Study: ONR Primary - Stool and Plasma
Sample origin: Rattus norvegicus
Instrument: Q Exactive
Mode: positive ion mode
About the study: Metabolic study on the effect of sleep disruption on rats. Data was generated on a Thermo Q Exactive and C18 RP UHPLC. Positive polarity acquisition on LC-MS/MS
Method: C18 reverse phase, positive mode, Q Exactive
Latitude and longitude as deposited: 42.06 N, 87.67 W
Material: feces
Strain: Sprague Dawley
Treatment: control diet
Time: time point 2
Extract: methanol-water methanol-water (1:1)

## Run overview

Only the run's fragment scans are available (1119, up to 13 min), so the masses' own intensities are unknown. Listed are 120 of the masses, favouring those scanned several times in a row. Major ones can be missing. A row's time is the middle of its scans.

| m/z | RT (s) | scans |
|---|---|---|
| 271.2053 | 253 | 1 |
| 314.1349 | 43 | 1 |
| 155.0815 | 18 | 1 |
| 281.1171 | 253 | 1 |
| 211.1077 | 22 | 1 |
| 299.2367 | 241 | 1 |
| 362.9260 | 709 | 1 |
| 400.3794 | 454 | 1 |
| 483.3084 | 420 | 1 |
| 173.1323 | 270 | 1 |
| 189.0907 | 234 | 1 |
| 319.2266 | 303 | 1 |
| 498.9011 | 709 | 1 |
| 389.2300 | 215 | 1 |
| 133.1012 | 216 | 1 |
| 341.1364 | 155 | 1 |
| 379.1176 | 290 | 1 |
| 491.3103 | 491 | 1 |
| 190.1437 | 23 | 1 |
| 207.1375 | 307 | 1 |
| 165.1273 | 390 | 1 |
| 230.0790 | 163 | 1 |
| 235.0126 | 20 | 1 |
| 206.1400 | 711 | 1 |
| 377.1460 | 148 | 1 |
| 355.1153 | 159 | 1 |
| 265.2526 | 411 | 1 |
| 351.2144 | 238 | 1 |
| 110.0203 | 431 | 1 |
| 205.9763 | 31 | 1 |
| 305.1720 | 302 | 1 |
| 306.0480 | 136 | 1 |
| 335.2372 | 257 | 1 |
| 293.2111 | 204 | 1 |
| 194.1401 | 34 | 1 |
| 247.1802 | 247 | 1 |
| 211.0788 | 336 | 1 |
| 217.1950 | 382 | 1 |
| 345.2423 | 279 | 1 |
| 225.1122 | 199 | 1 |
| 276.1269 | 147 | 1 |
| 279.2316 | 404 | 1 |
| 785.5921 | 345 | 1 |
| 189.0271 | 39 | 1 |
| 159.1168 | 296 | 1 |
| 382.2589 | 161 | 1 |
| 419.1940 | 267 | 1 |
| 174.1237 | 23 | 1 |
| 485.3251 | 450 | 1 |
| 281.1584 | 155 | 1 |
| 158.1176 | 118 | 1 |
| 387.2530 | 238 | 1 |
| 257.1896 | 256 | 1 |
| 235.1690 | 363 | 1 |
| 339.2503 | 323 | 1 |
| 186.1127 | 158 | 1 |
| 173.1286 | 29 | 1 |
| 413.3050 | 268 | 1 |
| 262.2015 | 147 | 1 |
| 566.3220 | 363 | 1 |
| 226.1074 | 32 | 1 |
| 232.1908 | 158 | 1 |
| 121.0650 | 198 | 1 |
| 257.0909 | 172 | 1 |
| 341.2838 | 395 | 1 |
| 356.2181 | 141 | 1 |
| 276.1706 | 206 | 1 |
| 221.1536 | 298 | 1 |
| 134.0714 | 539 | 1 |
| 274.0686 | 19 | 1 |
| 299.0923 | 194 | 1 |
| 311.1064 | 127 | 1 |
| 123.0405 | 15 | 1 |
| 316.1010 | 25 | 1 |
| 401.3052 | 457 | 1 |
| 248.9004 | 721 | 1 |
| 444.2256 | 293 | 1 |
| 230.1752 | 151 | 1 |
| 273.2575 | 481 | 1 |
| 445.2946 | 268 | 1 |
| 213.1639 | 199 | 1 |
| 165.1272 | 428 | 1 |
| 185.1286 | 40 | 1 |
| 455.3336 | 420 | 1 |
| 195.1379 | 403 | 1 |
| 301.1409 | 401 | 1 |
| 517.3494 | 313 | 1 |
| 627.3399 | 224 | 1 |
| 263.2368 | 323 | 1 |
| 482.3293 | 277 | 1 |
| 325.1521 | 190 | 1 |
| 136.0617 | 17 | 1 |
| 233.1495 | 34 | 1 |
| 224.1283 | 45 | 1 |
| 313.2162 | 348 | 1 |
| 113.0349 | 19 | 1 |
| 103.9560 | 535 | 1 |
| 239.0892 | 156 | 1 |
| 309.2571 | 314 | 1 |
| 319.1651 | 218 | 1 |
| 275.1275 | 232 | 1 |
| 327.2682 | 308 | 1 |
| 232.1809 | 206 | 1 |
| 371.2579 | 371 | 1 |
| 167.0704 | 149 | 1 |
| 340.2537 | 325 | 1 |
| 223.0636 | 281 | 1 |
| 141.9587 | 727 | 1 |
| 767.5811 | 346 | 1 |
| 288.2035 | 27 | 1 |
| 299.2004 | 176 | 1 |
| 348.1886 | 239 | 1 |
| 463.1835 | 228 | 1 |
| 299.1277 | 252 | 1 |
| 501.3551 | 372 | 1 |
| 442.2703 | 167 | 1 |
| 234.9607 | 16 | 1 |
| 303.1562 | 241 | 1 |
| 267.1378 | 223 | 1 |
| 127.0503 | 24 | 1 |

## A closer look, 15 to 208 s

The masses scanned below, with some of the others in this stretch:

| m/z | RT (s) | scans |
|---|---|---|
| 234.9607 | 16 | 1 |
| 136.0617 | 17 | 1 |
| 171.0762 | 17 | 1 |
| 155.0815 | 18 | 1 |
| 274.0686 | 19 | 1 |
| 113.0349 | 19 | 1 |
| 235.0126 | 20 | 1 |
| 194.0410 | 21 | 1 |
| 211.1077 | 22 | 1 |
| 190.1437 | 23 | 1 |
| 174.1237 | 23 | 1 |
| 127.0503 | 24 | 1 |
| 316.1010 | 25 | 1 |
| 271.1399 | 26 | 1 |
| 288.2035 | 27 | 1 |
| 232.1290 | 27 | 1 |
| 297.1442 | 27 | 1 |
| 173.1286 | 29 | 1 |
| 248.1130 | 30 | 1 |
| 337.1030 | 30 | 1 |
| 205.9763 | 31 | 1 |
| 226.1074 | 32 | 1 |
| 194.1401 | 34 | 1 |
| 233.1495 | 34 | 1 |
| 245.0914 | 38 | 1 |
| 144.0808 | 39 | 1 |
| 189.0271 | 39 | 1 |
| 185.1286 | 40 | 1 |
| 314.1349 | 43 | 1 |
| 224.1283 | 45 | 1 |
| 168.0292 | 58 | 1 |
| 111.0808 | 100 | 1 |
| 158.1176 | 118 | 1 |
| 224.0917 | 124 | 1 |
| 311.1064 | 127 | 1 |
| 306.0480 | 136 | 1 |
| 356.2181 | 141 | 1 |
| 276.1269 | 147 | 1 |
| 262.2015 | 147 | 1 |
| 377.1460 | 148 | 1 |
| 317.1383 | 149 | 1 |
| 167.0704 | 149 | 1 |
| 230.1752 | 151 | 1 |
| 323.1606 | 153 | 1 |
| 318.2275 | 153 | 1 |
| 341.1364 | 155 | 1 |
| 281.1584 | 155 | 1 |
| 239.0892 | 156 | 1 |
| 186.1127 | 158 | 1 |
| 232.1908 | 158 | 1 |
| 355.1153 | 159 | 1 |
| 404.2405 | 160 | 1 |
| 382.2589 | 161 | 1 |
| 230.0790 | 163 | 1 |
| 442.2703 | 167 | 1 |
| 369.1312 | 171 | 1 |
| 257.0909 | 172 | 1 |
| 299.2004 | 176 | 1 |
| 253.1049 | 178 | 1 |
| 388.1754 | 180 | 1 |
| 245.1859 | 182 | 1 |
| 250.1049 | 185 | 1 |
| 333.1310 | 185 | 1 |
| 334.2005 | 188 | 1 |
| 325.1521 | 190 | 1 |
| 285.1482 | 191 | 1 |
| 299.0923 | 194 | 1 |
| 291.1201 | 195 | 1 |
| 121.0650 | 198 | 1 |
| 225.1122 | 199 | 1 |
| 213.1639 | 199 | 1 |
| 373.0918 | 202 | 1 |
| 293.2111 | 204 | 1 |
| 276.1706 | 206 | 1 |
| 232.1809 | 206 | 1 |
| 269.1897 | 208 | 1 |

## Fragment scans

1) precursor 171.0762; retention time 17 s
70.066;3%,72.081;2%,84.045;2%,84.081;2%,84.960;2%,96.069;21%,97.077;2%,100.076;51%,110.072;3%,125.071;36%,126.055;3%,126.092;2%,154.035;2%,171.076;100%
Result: Ion C7H11N2O3+, likely [M+H]+ of C7H10N2O3; structure open.
Structure candidates for C7H10N2O3 [M+H]+, most likely first:
1-methyl-5-imidazolelactic acid, Cn1cncc1CC(O)C(=O)O 0.41
something else 0.59
Fragment ions:
m/z 171.076 C7H11N2O3+ precursor
m/z 126.055 C6H8NO2+ loss of CH3NO
m/z 125.071 C6H9N2O+ loss of CH2O2
m/z 100.076 C5H10NO+ loss of C2HNO2
m/z 97.077 C5H9N2+ loss of C2H2O3
m/z 72.081 C4H10N+ loss of C3HNO3
m/z 70.066 C4H8N+

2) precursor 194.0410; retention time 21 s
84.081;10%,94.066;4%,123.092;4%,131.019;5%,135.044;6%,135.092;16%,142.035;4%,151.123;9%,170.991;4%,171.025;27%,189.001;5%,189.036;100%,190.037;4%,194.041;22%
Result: No annotation.

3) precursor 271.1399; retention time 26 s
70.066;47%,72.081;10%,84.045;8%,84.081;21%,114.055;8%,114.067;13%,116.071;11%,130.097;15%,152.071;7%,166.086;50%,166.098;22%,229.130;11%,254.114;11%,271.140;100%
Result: Ion formula C11H19N4O4+; adduct and structure open. Class: Carboxylic acids and derivatives.
Fragment ions:
m/z 271.140 C11H19N4O4+ precursor
m/z 254.114 C11H16N3O4+ loss of NH3
m/z 229.130 C9H17N4O3+ loss of C2H2O
m/z 166.098 C8H12N3O+
m/z 166.086 C9H12NO2+
m/z 152.071 C8H10NO2+
m/z 130.097 C5H12N3O+
m/z 116.071 C5H10NO2+
m/z 114.067 C4H8N3O+
m/z 114.055 C5H8NO2+
m/z 84.081 C5H10N+
m/z 84.045 C4H6NO+
m/z 72.081 C4H10N+
m/z 70.066 C4H8N+

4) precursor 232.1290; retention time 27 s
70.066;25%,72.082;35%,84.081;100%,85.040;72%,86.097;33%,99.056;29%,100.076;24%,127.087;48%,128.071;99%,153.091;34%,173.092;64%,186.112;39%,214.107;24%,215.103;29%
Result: Ion C9H18N3O4+, likely [M+H]+ of C9H17N3O4; structure open. Class: Carboxylic acids and derivatives.
Structure candidates for C9H17N3O4 [M+H]+, most likely first:
N-acetylhomocitrulline, CC(=O)NC(CCCCNC(N)=O)C(=O)O 0.44
CC(=O)NC(=O)NCCCCC(N)C(=O)O (in silico) 0.03
something else 0.53
Fragment ions:
m/z 215.103 C9H15N2O4+ loss of NH3
m/z 173.092 C7H13N2O3+ loss of C2H5NO
m/z 128.071 C6H10NO2+
m/z 127.087 C6H11N2O+
m/z 100.076 C5H10NO+
m/z 99.056 C4H7N2O+
m/z 86.097 C5H12N+
m/z 85.040 C3H5N2O+
m/z 84.081 C5H10N+
m/z 72.082 C4H10N+
m/z 70.066 C4H8N+

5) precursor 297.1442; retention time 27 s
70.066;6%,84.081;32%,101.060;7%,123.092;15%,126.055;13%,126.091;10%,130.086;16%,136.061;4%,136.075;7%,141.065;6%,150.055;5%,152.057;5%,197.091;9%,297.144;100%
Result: Ion C14H21N2O5+, likely [M+H]+ of C14H20N2O5; structure open.
Fragment ions:
m/z 297.144 C14H21N2O5+ precursor
m/z 150.055 C8H8NO2+
m/z 141.065 C6H9N2O2+
m/z 136.075 C8H10NO+
m/z 136.061 C4H10NO4+
m/z 130.086 C6H12NO2+
m/z 126.091 C7H12NO+
m/z 126.055 C6H8NO2+
m/z 123.092 C7H11N2+
m/z 101.060 C5H9O2+
m/z 84.081 C5H10N+
m/z 70.066 C4H8N+

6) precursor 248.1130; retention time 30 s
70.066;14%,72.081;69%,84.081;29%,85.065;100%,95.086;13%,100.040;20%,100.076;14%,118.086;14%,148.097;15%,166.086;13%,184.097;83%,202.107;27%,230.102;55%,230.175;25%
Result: Ion C10H18NO6+, likely [M+H]+ of C10H17NO6; structure open. Class: Carboxylic acids and derivatives.
Fragment ions:
m/z 230.102 C10H16NO5+ loss of H2O
m/z 202.107 C9H16NO4+ loss of CH2O2
m/z 184.097 C9H14NO3+ loss of CH2O2 + H2O
m/z 166.086 C9H12NO2+
m/z 148.097 C6H14NO3+
m/z 118.086 C5H12NO2+
m/z 100.076 C5H10NO+
m/z 100.040 C4H6NO2+
m/z 95.086 C7H11+
m/z 85.065 C5H9O+
m/z 84.081 C5H10N+
m/z 72.081 C4H10N+
m/z 70.066 C4H8N+

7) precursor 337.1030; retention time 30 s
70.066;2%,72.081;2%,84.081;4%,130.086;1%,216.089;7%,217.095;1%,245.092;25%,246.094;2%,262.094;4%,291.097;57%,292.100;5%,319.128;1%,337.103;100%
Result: Best ion formula, uncertain: C15H17N2O7+.
Fragment ions:
m/z 337.103 C15H17N2O7+ precursor
m/z 291.097 C14H15N2O5+ loss of CH2O2
m/z 245.092 C13H13N2O3+ loss of C2H4O4
m/z 216.089 C12H12N2O2+•
m/z 84.081 C5H10N+

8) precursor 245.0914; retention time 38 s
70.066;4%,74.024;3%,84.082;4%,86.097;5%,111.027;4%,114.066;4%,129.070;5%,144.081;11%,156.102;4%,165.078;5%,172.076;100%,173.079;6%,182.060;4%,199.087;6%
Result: Ion C13H13N2O3+, likely [M+H]+ of C13H12N2O3; structure open.
Structure candidates for C13H12N2O3 [M+H]+, most likely first:
O=Cn1c2c(c3ccccc31)CC(C(=O)O)NC2 0.24
O=C1Cc2[nH]c3ccccc3c2CC(C(=O)O)N1 0.06
O=CC1NC(C(=O)O)Cc2c1[nH]c1ccccc21 (in silico) 0.05
O=C1C=C2C=CC=C3NC=C(CC(C(=O)O)N1)C23 0.04
something else 0.61
Fragment ions:
m/z 199.087 C12H11N2O+ loss of CH2O2
m/z 182.060 C12H8NO+ loss of CH5NO2
m/z 172.076 C11H10NO+ loss of C2H3NO2
m/z 144.081 C10H10N+
m/z 129.070 C10H9+

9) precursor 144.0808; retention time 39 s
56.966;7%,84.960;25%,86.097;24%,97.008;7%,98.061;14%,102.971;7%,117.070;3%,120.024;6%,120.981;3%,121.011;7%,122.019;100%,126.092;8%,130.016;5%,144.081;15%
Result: Ion formula C10H10N+; adduct and structure open. Possibly formed in the source. Much of the strong signal is not assigned to this ion.

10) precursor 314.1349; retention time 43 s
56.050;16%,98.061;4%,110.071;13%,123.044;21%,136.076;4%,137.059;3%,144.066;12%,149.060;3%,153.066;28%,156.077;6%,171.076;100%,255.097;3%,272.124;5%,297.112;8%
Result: Ion C13H20N3O6+; neutral C13H19N3O6, RDBE 6; structure open.
Fragment ions:
m/z 272.124 C11H18N3O5+ loss of C2H2O
m/z 171.076 C7H11N2O3+
m/z 156.077 C6H10N3O2+
m/z 153.066 C7H9N2O2+
m/z 144.066 C6H10NO3+
m/z 123.044 C7H7O2+
m/z 110.071 C5H8N3+
m/z 98.061 C5H8NO+
m/z 56.050 C3H6N+

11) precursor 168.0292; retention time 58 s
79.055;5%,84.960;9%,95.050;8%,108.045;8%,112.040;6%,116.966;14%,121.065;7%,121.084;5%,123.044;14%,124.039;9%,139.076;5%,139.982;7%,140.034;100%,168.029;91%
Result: Ion C7H6NO4+, likely [M+H]+ of C7H5NO4; structure open.
Structure candidates for C7H5NO4 [M+H]+, most likely first:
Dinicotinic acid, O=C(O)c1cncc(C(=O)O)c1 0.13
2,6-Pyridinedicarboxylic acid, O=C(O)c1cccc(C(=O)O)n1 0.11
6-formyloxypyridine-2-carboxylic acid, O=COc1cccc(C(=O)O)n1 0.06
something else 0.70
Fragment ions:
m/z 168.029 C7H6NO4+ precursor
m/z 140.034 C6H6NO3+ loss of CO
m/z 124.039 C6H6NO2+ loss of CO2
m/z 112.040 C5H6NO2+ loss of C2O2

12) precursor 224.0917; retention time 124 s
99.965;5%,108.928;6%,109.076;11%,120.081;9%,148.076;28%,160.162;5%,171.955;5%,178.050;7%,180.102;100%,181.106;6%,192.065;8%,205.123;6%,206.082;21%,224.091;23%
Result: Ion C11H14NO4+, likely [M+H]+ of C11H13NO4; structure open.
Fragment ions:
m/z 224.091 C11H14NO4+ precursor
m/z 206.082 C11H12NO3+ loss of H2O
m/z 192.065 C10H10NO3+ loss of CH4O
m/z 180.102 C10H14NO2+ loss of CO2
m/z 178.050 C9H8NO3+ loss of C2H6O
m/z 148.076 C9H10NO+ loss of C2H4O3
m/z 120.081 C8H10N+

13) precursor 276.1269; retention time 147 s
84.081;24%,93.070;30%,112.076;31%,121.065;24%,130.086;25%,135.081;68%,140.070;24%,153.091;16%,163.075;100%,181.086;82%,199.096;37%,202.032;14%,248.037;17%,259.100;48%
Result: Ion formula C12H22NO4S+; adduct and structure open.
Fragment ions:
m/z 259.100 C12H19O4S+ loss of NH3
m/z 199.096 C10H15O4+ loss of C2H7NS
m/z 181.086 C10H13O3+
m/z 163.075 C10H11O2+
m/z 153.091 C9H13O2+
m/z 135.081 C9H11O+
m/z 121.065 C8H9O+
m/z 93.070 C7H9+

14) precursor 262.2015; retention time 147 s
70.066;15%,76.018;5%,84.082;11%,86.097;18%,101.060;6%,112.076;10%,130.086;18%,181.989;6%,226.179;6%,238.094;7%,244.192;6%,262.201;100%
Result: Best ion formula, uncertain: C13H28NO4+.
Fragment ions:
m/z 262.201 C13H28NO4+ precursor
m/z 244.192 C13H26NO3+ loss of H2O
m/z 130.086 C6H12NO2+
m/z 112.076 C6H10NO+
m/z 101.060 C5H9O2+
m/z 86.097 C5H12N+
m/z 84.082 C5H10N+
m/z 70.066 C4H8N+

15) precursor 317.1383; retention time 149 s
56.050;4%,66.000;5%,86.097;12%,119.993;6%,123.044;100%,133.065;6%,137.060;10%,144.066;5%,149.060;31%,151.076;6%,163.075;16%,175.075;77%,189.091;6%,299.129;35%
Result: Precursor ion composition C18H21O5+; no structure assigned.
Fragment ions:
m/z 299.129 C18H19O4+ loss of H2O
m/z 189.091 C12H13O2+
m/z 175.075 C11H11O2+
m/z 163.075 C10H11O2+
m/z 151.076 C9H11O2+
m/z 149.060 C9H9O2+
m/z 137.060 C8H9O2+
m/z 133.065 C9H9O+
m/z 123.044 C7H7O2+

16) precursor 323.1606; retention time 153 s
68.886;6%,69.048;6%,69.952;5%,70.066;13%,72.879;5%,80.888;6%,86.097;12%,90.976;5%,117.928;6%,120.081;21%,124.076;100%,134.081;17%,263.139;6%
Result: Tentative formulas, best first: C16H23N2O5+ 0.55. If right, neutral C16H22N2O5, [M+H]+. Under C16H23N2O5+: fragments: 263.139 C14H19N2O3+, 134.081 C5H12NO3+, 124.076 C7H10NO+, 120.081 C8H10N+, 86.097 C5H12N+, 70.066 C4H8N+. Losses from the precursor: C8H13NO5 to 120.081.

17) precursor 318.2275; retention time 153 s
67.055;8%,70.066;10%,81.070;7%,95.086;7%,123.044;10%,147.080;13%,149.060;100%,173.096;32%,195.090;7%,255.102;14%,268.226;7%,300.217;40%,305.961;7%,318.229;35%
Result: Best ion formula, uncertain: C16H32NO5+.
Fragment ions:
m/z 318.229 C16H32NO5+ precursor
m/z 300.217 C16H30NO4+ loss of H2O
m/z 173.096 C12H13O+
m/z 149.060 C9H9O2+
m/z 147.080 C10H11O+
m/z 123.044 C7H7O2+
m/z 95.086 C7H11+
m/z 81.070 C6H9+
m/z 67.055 C5H7+

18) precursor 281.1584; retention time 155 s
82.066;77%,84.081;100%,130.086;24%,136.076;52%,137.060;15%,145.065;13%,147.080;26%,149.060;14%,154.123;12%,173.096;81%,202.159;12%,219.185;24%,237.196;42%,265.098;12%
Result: Low-mass fragments fit 154.123 C9H16NO+, 147.080 C10H11O+, 137.060 C8H9O2+, 130.086 C6H12NO2+, 84.081 C5H10N+, 82.066 C5H8N+. Often a marker: 84.081 (lysine or pipecolate immonium); isomers are possible.

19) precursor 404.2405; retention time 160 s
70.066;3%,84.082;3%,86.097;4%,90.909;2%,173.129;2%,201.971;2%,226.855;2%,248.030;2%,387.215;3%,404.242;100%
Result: Ion C21H35NNaO5+, likely [M+Na]+ of C21H35NO5; structure open. This ion alone may not settle the call.
Fragment ions:
m/z 404.242 C21H35NNaO5+ precursor
m/z 387.215 C21H32NaO5+ loss of NH3
m/z 86.097 C5H12N+
m/z 84.082 C5H10N+
m/z 70.066 C4H8N+

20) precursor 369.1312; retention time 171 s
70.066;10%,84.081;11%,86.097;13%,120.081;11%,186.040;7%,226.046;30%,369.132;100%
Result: Low-mass fragments fit 120.081 C8H10N+, 86.097 C5H12N+, 84.081 C5H10N+, 70.066 C4H8N+. Often a marker: 120.081 (phenylalanine immonium), 86.097 (leucine or isoleucine immonium), 84.081 (lysine or pipecolate immonium); isomers are possible.

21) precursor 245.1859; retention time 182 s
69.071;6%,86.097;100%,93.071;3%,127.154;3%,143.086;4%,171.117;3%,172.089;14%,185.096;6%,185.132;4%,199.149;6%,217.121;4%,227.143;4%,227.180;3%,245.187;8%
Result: Tentatively H-Leu-Ile-OH, CCC(C)C(NC(=O)C(N)CC(C)C)C(=O)O or a related isomer (C12H24N2O3, [M+H]+). Class: Carboxylic acids and derivatives. A better scan would help confirm this.
Fragment ions:
m/z 245.187 C12H25N2O3+ precursor
m/z 86.097 C5H12N+
m/z 69.071 C5H9+

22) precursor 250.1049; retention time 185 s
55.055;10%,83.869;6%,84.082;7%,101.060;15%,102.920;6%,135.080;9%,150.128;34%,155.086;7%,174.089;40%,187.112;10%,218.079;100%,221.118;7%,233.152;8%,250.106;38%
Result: Ion C11H17NNaO4+, likely [M+Na]+ of C11H17NO4; structure open.
Fragment ions:
m/z 250.106 C11H17NNaO4+ precursor
m/z 218.079 C10H13NNaO3+ loss of CH4O
m/z 174.089 C9H13NNaO+ loss of C2H4O3
m/z 135.080 C9H11O+
m/z 101.060 C5H9O2+
m/z 84.082 C5H10N+
m/z 55.055 C4H7+

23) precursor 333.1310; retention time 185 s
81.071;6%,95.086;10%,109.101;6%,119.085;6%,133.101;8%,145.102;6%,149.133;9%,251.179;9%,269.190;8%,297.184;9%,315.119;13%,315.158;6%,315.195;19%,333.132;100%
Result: Low-mass fragments fit 149.133 C11H17+, 145.102 C11H13+, 133.101 C10H13+, 119.085 C9H11+, 109.101 C8H13+, 95.086 C7H11+.

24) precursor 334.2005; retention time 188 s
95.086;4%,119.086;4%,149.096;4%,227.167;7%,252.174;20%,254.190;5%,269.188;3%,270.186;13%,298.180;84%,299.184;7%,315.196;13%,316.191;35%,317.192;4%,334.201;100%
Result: Ion C19H28NO4+, likely [M+H]+ of C19H27NO4; structure open.
Structure candidates for C19H27NO4 [M+H]+, most likely first:
Drotebanol, COc1ccc2c(c1OC)C13CCN(C)C(C2)C1(O)CCC(O)C3 0.31
something else 0.69
Fragment ions:
m/z 334.201 C19H28NO4+ precursor
m/z 316.191 C19H26NO3+ loss of H2O
m/z 298.180 C19H24NO2+ loss of 2 H2O
m/z 270.186 C18H24NO+ loss of CH2O2 + H2O
m/z 252.174 C18H22N+
m/z 149.096 C10H13O+
m/z 119.086 C9H11+
m/z 95.086 C7H11+

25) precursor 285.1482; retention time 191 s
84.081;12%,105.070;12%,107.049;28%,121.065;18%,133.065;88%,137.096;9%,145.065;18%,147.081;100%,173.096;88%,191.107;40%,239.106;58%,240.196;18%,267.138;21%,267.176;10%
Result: Level 4: C18H21O3+.
Fragment ions:
m/z 267.138 C18H19O2+ loss of H2O
m/z 239.106 C16H15O2+ loss of C2H6O
m/z 191.107 C12H15O2+ loss of C6H6O
m/z 173.096 C12H13O+
m/z 147.081 C10H11O+
m/z 145.065 C10H9O+
m/z 137.096 C9H13O+
m/z 133.065 C9H9O+
m/z 121.065 C8H9O+
m/z 107.049 C7H7O+
m/z 105.070 C8H9+

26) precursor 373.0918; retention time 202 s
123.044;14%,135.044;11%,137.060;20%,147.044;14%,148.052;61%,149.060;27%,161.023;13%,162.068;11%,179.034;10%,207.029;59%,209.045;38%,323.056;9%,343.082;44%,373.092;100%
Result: Ion C19H17O8+, likely [M+H]+ of C19H16O8; structure open. Class: Coumarinolignans.
Structure candidates for C19H16O8 [M+H]+, most likely first:
COc1c2c(cc3ccc(=O)oc13)OC(c1ccc(O)c(O)c1)C(CO)O2 0.10
COc1cc2ccc(=O)oc2c2c1OC(c1ccc(O)c(O)c1)C(CO)O2 (in silico) 0.03
something else 0.87
Fragment ions:
m/z 373.092 C19H17O8+ precursor
m/z 343.082 C18H15O7+ loss of CH2O
m/z 323.056 C18H11O6+
m/z 209.045 C10H9O5+
m/z 207.029 C10H7O5+
m/z 179.034 C9H7O4+
m/z 162.068 C10H10O2+•
m/z 161.023 C9H5O3+
m/z 149.060 C9H9O2+
m/z 148.052 C9H8O2+•
m/z 147.044 C9H7O2+
m/z 137.060 C8H9O2+
m/z 135.044 C8H7O2+
m/z 123.044 C7H7O2+

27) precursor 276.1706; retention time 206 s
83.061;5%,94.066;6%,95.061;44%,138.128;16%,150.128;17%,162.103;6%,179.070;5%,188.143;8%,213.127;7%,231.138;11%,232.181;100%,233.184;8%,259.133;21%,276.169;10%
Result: Ion formula C15H22N3O2+; adduct and structure open.
Structure candidates for C15H21N3O2 [M+H]+, most likely first:
CCCCCc1cccn1C(Cc1cnc[nH]1)C(=O)O (in silico) 0.12
something else 0.88
Fragment ions:
m/z 276.169 C15H22N3O2+ precursor
m/z 232.181 C14H22N3+ loss of CO2
m/z 188.143 C13H18N+ loss of C2H4N2O2
m/z 162.103 C9H12N3+
m/z 150.128 C10H16N+
m/z 138.128 C9H16N+
m/z 95.061 C5H7N2+
m/z 94.066 C6H8N+
m/z 83.061 C4H7N2+

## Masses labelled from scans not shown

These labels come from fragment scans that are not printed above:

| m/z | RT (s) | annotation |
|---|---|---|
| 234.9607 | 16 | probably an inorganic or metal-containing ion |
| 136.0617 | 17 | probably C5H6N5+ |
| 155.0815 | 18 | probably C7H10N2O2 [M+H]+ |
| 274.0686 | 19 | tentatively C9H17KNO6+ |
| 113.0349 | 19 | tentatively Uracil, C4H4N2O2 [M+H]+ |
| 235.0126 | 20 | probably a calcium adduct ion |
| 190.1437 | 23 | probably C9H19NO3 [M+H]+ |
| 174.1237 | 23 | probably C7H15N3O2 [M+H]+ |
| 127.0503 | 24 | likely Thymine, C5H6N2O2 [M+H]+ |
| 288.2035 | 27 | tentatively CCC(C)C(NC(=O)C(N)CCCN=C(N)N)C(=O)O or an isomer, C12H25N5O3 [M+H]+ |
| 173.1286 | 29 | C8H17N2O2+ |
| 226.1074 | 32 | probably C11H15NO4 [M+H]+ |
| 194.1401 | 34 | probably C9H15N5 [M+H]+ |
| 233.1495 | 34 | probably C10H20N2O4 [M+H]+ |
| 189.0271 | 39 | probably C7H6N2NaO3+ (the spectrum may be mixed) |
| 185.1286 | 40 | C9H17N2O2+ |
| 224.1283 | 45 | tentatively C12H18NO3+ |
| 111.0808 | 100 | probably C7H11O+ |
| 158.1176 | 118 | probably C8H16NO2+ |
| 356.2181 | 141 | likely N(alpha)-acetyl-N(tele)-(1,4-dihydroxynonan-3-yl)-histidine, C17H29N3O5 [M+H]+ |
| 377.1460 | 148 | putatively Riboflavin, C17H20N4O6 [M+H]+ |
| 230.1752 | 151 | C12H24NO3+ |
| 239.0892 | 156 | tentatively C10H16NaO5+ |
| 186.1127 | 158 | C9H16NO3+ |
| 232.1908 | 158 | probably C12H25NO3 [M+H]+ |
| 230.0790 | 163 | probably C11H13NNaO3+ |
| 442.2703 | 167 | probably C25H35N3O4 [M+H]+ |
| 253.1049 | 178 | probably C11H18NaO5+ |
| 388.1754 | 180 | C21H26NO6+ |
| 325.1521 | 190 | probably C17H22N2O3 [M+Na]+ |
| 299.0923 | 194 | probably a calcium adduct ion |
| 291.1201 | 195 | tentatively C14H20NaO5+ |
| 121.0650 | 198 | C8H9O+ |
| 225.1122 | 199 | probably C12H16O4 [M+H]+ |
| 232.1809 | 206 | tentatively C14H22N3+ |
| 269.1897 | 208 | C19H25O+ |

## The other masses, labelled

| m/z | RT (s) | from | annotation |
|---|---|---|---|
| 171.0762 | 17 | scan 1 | probably C7H10N2O3 [M+H]+ |
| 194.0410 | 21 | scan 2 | unlabelled |
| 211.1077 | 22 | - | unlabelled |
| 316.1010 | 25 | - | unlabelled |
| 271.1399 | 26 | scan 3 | C11H19N4O4+ |
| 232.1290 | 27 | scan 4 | probably C9H17N3O4 [M+H]+ |
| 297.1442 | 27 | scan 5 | probably C14H20N2O5 [M+H]+ |
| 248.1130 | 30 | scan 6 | probably C10H17NO6 [M+H]+ |
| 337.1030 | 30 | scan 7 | tentatively C15H17N2O7+ |
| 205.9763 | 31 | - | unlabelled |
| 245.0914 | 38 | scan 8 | probably C13H12N2O3 [M+H]+ |
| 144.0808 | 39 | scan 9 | probably C10H10N+ (the spectrum may be mixed) |
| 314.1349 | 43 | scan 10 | C13H20N3O6+ |
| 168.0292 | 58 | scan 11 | probably C7H5NO4 [M+H]+ |
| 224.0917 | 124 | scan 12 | probably C11H13NO4 [M+H]+ |
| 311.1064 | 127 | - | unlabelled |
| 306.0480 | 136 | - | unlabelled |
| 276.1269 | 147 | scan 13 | C12H22NO4S+ |
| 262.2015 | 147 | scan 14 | tentatively C13H28NO4+ |
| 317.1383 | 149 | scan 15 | C18H21O5+ |
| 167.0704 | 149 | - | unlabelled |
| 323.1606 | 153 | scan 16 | unlabelled |
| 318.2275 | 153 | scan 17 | tentatively C16H32NO5+ |
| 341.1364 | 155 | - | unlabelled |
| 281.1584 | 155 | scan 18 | unlabelled |
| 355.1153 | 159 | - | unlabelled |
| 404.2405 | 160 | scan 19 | probably C21H35NO5 [M+Na]+ |
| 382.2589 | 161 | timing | probably [M+H]+ of the molecule that gives 404.2405 (C21H35NO5) |
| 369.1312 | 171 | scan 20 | unlabelled |
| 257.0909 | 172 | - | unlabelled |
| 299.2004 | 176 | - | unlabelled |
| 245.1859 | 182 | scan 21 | tentatively H-Leu-Ile-OH or an isomer, C12H24N2O3 [M+H]+ |
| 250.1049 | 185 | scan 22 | probably C11H17NO4 [M+Na]+ |
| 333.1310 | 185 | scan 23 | unlabelled |
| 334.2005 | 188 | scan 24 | probably C19H27NO4 [M+H]+ |
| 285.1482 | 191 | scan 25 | C18H21O3+ |
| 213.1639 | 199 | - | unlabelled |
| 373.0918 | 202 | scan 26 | probably C19H16O8 [M+H]+ |
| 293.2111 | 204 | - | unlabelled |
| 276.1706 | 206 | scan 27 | C15H22N3O2+ |

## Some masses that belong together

- At 160 s, 2 masses probably come from one molecule, C21H35NO5: 404.2405 [M+Na]+ and 382.2589 [M+H]+.